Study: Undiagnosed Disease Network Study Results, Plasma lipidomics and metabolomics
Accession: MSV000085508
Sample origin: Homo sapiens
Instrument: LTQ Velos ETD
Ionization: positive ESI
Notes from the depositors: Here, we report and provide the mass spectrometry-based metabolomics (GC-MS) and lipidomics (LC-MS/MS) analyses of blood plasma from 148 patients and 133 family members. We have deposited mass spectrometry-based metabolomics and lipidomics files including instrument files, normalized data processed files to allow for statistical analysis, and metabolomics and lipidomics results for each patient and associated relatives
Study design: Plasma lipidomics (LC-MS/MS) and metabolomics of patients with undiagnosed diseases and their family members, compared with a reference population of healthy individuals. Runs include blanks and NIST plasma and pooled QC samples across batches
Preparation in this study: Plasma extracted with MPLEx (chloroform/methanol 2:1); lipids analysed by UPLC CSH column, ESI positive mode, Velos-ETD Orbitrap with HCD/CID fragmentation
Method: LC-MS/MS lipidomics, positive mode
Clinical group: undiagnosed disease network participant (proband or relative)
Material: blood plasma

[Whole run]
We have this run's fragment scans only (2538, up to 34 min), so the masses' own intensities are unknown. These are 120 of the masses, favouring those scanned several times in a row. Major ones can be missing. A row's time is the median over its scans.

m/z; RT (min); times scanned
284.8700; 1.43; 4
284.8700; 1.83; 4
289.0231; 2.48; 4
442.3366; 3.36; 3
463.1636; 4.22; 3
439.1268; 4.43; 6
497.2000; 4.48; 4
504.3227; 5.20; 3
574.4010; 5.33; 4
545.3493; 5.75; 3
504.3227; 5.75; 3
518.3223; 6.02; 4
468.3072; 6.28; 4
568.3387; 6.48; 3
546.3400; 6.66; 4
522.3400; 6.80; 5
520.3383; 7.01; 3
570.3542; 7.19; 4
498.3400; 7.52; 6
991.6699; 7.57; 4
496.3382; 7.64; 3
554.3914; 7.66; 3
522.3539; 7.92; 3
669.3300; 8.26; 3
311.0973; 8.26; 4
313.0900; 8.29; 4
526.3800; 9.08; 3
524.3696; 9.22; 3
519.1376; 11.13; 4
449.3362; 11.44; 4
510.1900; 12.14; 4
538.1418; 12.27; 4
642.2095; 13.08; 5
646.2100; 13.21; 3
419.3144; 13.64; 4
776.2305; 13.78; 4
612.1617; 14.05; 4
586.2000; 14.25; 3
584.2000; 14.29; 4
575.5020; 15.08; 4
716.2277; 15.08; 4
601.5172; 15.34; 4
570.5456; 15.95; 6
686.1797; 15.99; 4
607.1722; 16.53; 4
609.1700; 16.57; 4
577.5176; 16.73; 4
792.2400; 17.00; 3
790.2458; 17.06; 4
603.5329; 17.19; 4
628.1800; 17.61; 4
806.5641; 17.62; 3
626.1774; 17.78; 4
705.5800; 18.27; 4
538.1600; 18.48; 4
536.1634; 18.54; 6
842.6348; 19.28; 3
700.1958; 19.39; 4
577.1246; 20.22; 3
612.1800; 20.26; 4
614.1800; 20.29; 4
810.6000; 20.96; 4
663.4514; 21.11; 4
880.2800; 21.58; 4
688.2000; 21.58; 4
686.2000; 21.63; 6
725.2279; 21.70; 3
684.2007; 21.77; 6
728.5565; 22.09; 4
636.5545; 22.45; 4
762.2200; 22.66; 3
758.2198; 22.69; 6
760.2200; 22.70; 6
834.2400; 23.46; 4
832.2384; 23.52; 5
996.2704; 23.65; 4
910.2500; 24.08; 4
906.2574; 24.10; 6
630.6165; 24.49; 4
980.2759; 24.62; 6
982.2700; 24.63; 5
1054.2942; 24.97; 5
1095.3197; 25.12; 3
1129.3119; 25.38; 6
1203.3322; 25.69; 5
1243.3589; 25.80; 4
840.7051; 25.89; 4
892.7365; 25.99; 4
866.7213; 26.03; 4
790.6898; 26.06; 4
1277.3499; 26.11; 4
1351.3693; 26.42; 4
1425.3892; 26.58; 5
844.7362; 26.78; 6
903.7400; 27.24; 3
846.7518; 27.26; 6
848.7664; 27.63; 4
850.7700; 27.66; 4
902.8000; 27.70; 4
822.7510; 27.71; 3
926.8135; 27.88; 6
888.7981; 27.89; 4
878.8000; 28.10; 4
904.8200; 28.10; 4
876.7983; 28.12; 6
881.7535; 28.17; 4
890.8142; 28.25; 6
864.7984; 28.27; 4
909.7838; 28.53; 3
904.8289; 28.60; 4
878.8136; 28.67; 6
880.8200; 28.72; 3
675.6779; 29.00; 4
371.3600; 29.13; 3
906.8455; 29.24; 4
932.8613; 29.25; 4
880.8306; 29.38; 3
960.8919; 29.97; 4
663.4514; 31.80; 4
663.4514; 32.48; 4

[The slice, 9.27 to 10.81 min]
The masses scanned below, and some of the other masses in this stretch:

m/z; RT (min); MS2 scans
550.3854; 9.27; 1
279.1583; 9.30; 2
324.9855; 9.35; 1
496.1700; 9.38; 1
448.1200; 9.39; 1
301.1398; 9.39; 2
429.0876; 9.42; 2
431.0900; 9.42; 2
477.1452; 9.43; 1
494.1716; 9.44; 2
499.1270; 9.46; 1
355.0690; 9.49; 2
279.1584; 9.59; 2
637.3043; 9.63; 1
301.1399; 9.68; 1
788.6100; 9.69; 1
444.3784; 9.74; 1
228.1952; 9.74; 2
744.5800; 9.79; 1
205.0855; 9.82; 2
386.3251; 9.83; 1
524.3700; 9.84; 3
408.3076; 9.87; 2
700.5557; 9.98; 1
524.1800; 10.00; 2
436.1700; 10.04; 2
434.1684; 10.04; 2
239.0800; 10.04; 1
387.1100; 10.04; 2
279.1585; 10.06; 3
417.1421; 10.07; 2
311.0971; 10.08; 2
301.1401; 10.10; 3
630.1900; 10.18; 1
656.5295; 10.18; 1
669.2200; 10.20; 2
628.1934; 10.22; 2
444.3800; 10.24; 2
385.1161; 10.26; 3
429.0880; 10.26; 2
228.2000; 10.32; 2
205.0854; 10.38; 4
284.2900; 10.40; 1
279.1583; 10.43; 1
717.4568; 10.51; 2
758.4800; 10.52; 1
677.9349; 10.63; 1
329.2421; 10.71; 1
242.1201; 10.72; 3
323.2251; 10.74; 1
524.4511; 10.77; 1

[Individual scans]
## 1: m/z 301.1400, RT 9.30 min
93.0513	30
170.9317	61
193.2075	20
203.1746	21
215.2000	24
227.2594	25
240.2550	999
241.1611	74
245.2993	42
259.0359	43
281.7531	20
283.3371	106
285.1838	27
Tentative composition C16H22NaO4+. A better scan would help confirm this.

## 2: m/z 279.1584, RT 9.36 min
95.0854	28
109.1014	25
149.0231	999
Tentatively Dibutyl phthalate, CCCCOC(=O)c1ccccc1C(=O)OCCCC or a related isomer (C16H22O4, [M+H]+). (p = 0.52).
Peaks:
m/z 149.0231 C8H5O3+ (loss of C8H18O)

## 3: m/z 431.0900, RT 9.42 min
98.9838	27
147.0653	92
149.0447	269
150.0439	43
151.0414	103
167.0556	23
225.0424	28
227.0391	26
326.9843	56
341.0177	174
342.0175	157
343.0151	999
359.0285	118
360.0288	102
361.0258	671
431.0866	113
Reads as inorganic or metal-containing ion. A better scan would help confirm this. (p = 0.78)

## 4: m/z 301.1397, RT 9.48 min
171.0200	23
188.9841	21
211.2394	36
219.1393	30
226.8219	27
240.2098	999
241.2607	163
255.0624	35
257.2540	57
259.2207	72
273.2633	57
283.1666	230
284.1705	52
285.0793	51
Tentative composition C16H22NaO4+. A better scan would help confirm this.

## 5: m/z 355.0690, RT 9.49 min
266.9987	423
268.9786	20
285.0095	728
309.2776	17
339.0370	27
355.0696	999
Reads as siloxane background ion. (p = 0.95)

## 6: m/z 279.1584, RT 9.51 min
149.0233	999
Tentatively Dibutyl phthalate, CCCCOC(=O)c1ccccc1C(=O)OCCCC or a related isomer (C16H22O4, [M+H]+). (p = 0.52). Class: Benzene and substituted derivatives.
Peaks:
m/z 149.0233 C8H5O3+ (loss of C8H18O)

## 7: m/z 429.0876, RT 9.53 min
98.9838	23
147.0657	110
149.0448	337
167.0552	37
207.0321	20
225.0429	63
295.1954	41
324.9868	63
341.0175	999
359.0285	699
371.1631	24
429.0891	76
Reads as siloxane background ion. (p = 0.95)

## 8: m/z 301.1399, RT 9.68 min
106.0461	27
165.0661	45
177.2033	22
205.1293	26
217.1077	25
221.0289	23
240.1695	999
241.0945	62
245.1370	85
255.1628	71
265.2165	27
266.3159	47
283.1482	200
The ion is C16H22NaO4+. This ion alone may not settle the call.

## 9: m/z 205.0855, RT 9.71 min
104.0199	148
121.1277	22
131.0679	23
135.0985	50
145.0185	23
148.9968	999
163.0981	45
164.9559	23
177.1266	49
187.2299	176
Tentative composition C12H13O3+. A better scan would help confirm this. Much of the strong signal is not assigned to this ion.

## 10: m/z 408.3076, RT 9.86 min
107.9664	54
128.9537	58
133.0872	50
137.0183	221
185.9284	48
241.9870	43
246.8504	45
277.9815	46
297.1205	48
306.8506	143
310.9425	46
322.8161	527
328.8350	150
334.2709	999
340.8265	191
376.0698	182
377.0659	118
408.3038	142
Tentative composition C22H43NNaO4+. This ion alone may not settle the call.

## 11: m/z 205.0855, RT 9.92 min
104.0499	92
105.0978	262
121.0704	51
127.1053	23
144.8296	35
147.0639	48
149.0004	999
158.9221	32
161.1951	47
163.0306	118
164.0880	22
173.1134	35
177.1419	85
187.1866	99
Tentative composition C12H13O3+. A better scan would help confirm this. Much of the strong signal is not assigned to this ion.

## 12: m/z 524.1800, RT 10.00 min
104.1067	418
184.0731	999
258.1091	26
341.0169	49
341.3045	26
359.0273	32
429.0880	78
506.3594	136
By mass alone: 104.1067 C5H14NO+. Often a marker: 104.1067 (choline); isomers are possible. Tentative formulas, best first: C30H26N3O6+, score 0.30.

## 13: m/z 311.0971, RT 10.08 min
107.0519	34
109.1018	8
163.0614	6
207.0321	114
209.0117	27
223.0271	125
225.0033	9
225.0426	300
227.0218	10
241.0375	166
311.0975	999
Reads as siloxane background ion. (p = 0.95)

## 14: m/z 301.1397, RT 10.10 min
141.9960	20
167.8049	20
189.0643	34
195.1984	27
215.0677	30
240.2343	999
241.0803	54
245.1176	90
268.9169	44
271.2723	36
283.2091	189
The ion is C16H22NaO4+. This ion alone may not settle the call.

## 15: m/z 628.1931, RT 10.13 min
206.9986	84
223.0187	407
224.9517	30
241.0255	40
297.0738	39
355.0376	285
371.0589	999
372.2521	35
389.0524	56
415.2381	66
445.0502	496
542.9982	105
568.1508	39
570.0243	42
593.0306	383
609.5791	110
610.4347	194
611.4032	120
Reads as siloxane background ion. A better scan would help confirm this. (p = 0.93)

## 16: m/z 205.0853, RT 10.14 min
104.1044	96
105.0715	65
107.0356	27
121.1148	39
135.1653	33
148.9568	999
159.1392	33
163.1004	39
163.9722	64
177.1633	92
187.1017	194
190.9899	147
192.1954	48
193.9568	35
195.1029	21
Tentative composition C12H13O3+. A better scan would help confirm this. Much of the strong signal is not assigned to this ion.

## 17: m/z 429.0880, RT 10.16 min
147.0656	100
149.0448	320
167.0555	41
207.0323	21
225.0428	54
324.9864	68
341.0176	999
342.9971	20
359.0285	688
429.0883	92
Reads as siloxane background ion. (p = 0.95)

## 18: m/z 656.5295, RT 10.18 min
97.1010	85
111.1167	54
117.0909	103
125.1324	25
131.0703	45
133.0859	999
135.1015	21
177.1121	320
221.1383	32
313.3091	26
Tentatively CCCCCCCCCCCCCCCCOCCOCCOCCOCCOCCOCCOCCOCCOCCO or a related isomer (C34H70O10, [M+NH4]+). (p = 0.63). Class: Organooxygen compounds.
Peaks:
m/z 131.0703 C6H11O3+
m/z 117.0909 C6H13O2+
m/z 111.1167 C8H15+
m/z 97.1010 C7H13+

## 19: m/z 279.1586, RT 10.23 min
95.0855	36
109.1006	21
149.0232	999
Tentatively Dibutyl phthalate, CCCCOC(=O)c1ccccc1C(=O)OCCCC or a related isomer (C16H22O4, [M+H]+). (p = 0.52).
Peaks:
m/z 149.0232 C8H5O3+ (loss of C8H18O)

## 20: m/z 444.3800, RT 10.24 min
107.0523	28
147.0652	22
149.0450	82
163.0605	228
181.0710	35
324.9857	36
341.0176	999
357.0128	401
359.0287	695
Reads as siloxane background ion. (p = 0.95)

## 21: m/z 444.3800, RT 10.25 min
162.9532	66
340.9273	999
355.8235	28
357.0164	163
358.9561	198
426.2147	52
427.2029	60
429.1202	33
Reads as siloxane background ion. A better scan would help confirm this. (p = 0.93)

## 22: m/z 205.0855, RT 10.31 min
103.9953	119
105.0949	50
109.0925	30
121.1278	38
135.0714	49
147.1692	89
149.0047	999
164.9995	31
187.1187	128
Tentative composition C12H13O3+. A better scan would help confirm this. Much of the strong signal is not assigned to this ion.

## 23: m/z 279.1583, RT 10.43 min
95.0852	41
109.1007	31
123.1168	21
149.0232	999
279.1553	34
Tentatively Dibutyl phthalate, CCCCOC(=O)c1ccccc1C(=O)OCCCC or a related isomer (C16H22O4, [M+H]+). (p = 0.52). Class: Benzene and substituted derivatives.
Peaks:
m/z 279.1553 C16H23O4+ precursor
m/z 149.0232 C8H5O3+ (loss of C8H18O)
m/z 95.0852 C7H11+ (loss of C9H12O4)

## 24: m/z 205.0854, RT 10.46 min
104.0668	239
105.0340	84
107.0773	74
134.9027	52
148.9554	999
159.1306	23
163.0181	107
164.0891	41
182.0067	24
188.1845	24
Tentative composition C12H13O3+. A better scan would help confirm this. Much of the strong signal is not assigned to this ion.

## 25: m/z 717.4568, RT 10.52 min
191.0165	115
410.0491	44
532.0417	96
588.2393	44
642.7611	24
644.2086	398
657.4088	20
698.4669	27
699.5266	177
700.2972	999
Tentative composition C42H61N4O6+. A better scan would help confirm this. Much of the strong signal is not assigned to this ion.

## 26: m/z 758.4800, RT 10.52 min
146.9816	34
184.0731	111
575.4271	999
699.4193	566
Tentative composition C44H64N5O6+. This ion alone may not settle the call. (p = 0.61).
Peaks:
m/z 575.4271 C33H57N3O5+•

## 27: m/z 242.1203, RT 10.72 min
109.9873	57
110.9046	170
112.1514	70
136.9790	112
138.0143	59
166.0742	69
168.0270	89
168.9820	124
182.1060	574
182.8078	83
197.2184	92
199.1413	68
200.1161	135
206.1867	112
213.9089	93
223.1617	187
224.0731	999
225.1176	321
Tentative composition C12H20NO2S+. A better scan would help confirm this. Much of the strong signal is not assigned to this ion.

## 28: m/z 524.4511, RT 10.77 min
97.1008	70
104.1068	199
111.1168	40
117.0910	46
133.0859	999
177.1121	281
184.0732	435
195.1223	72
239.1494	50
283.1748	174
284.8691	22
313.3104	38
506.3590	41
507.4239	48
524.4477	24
By mass alone: 133.0859 C6H13O3+, 104.1068 C5H14NO+, 97.1008 C7H13+. Often a marker: 133.0859 (polyethylene glycol unit), 104.1068 (choline); isomers are possible.

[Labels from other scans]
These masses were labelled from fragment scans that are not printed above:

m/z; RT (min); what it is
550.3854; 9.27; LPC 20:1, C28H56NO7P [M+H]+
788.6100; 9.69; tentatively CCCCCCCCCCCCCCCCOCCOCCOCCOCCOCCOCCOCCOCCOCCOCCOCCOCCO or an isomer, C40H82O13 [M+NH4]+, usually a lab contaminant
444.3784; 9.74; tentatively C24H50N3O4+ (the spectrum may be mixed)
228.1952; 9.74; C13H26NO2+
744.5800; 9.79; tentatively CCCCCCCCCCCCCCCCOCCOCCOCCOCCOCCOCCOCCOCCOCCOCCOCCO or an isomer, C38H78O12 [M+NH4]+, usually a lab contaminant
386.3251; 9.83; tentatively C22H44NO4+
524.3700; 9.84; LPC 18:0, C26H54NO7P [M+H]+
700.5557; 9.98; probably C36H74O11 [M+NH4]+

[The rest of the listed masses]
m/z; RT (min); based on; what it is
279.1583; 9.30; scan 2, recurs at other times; tentatively Dibutyl phthalate or an isomer, C16H22O4 [M+H]+, usually a lab contaminant (perhaps background, or a peak's tail)
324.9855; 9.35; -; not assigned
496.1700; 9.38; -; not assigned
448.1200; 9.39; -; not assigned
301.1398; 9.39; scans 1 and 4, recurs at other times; tentatively C16H22NaO4+ (perhaps background, or a peak's tail)
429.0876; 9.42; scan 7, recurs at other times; probably a siloxane background ion (perhaps background, or a peak's tail)
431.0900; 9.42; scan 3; probably an inorganic or metal-containing ion
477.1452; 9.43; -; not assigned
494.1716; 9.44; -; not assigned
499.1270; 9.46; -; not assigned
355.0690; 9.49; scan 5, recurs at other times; probably a siloxane background ion (perhaps background, or a peak's tail)
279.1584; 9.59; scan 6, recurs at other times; tentatively Dibutyl phthalate or an isomer, C16H22O4 [M+H]+, usually a lab contaminant (perhaps background, or a peak's tail)
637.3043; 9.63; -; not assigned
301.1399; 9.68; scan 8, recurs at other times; probably C16H22NaO4+ (perhaps background, or a peak's tail)
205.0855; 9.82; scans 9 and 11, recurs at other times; tentatively C12H13O3+ (the spectrum may be mixed) (perhaps background, or a peak's tail)
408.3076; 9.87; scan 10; tentatively C22H43NNaO4+
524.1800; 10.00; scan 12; not assigned
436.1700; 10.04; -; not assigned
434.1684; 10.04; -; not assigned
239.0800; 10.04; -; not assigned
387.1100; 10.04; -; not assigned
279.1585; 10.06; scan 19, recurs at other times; tentatively Dibutyl phthalate or an isomer, C16H22O4 [M+H]+, usually a lab contaminant (perhaps background, or a peak's tail)
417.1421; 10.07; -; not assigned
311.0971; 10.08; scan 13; probably a siloxane background ion
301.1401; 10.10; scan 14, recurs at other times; probably C16H22NaO4+ (perhaps background, or a peak's tail)
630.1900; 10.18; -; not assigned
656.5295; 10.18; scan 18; tentatively CCCCCCCCCCCCCCCCOCCOCCOCCOCCOCCOCCOCCOCCOCCO or an isomer, C34H70O10 [M+NH4]+, usually a lab contaminant
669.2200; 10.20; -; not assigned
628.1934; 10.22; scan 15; probably a siloxane background ion
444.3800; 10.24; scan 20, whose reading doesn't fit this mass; not assigned
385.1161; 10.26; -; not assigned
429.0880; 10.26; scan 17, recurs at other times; probably a siloxane background ion (perhaps background, or a peak's tail)
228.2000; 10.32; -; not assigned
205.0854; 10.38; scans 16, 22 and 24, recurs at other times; tentatively C12H13O3+ (the spectrum may be mixed) (perhaps background, or a peak's tail)
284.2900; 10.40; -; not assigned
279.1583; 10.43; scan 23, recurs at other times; tentatively Dibutyl phthalate or an isomer, C16H22O4 [M+H]+, usually a lab contaminant (perhaps background, or a peak's tail)
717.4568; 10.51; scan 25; tentatively C42H61N4O6+ (the spectrum may be mixed)
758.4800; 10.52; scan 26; tentatively C44H64N5O6+
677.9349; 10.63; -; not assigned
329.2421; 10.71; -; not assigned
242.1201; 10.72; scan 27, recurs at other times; tentatively C12H20NO2S+ (the spectrum may be mixed) (perhaps background, or a peak's tail)
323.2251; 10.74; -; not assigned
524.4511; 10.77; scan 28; not assigned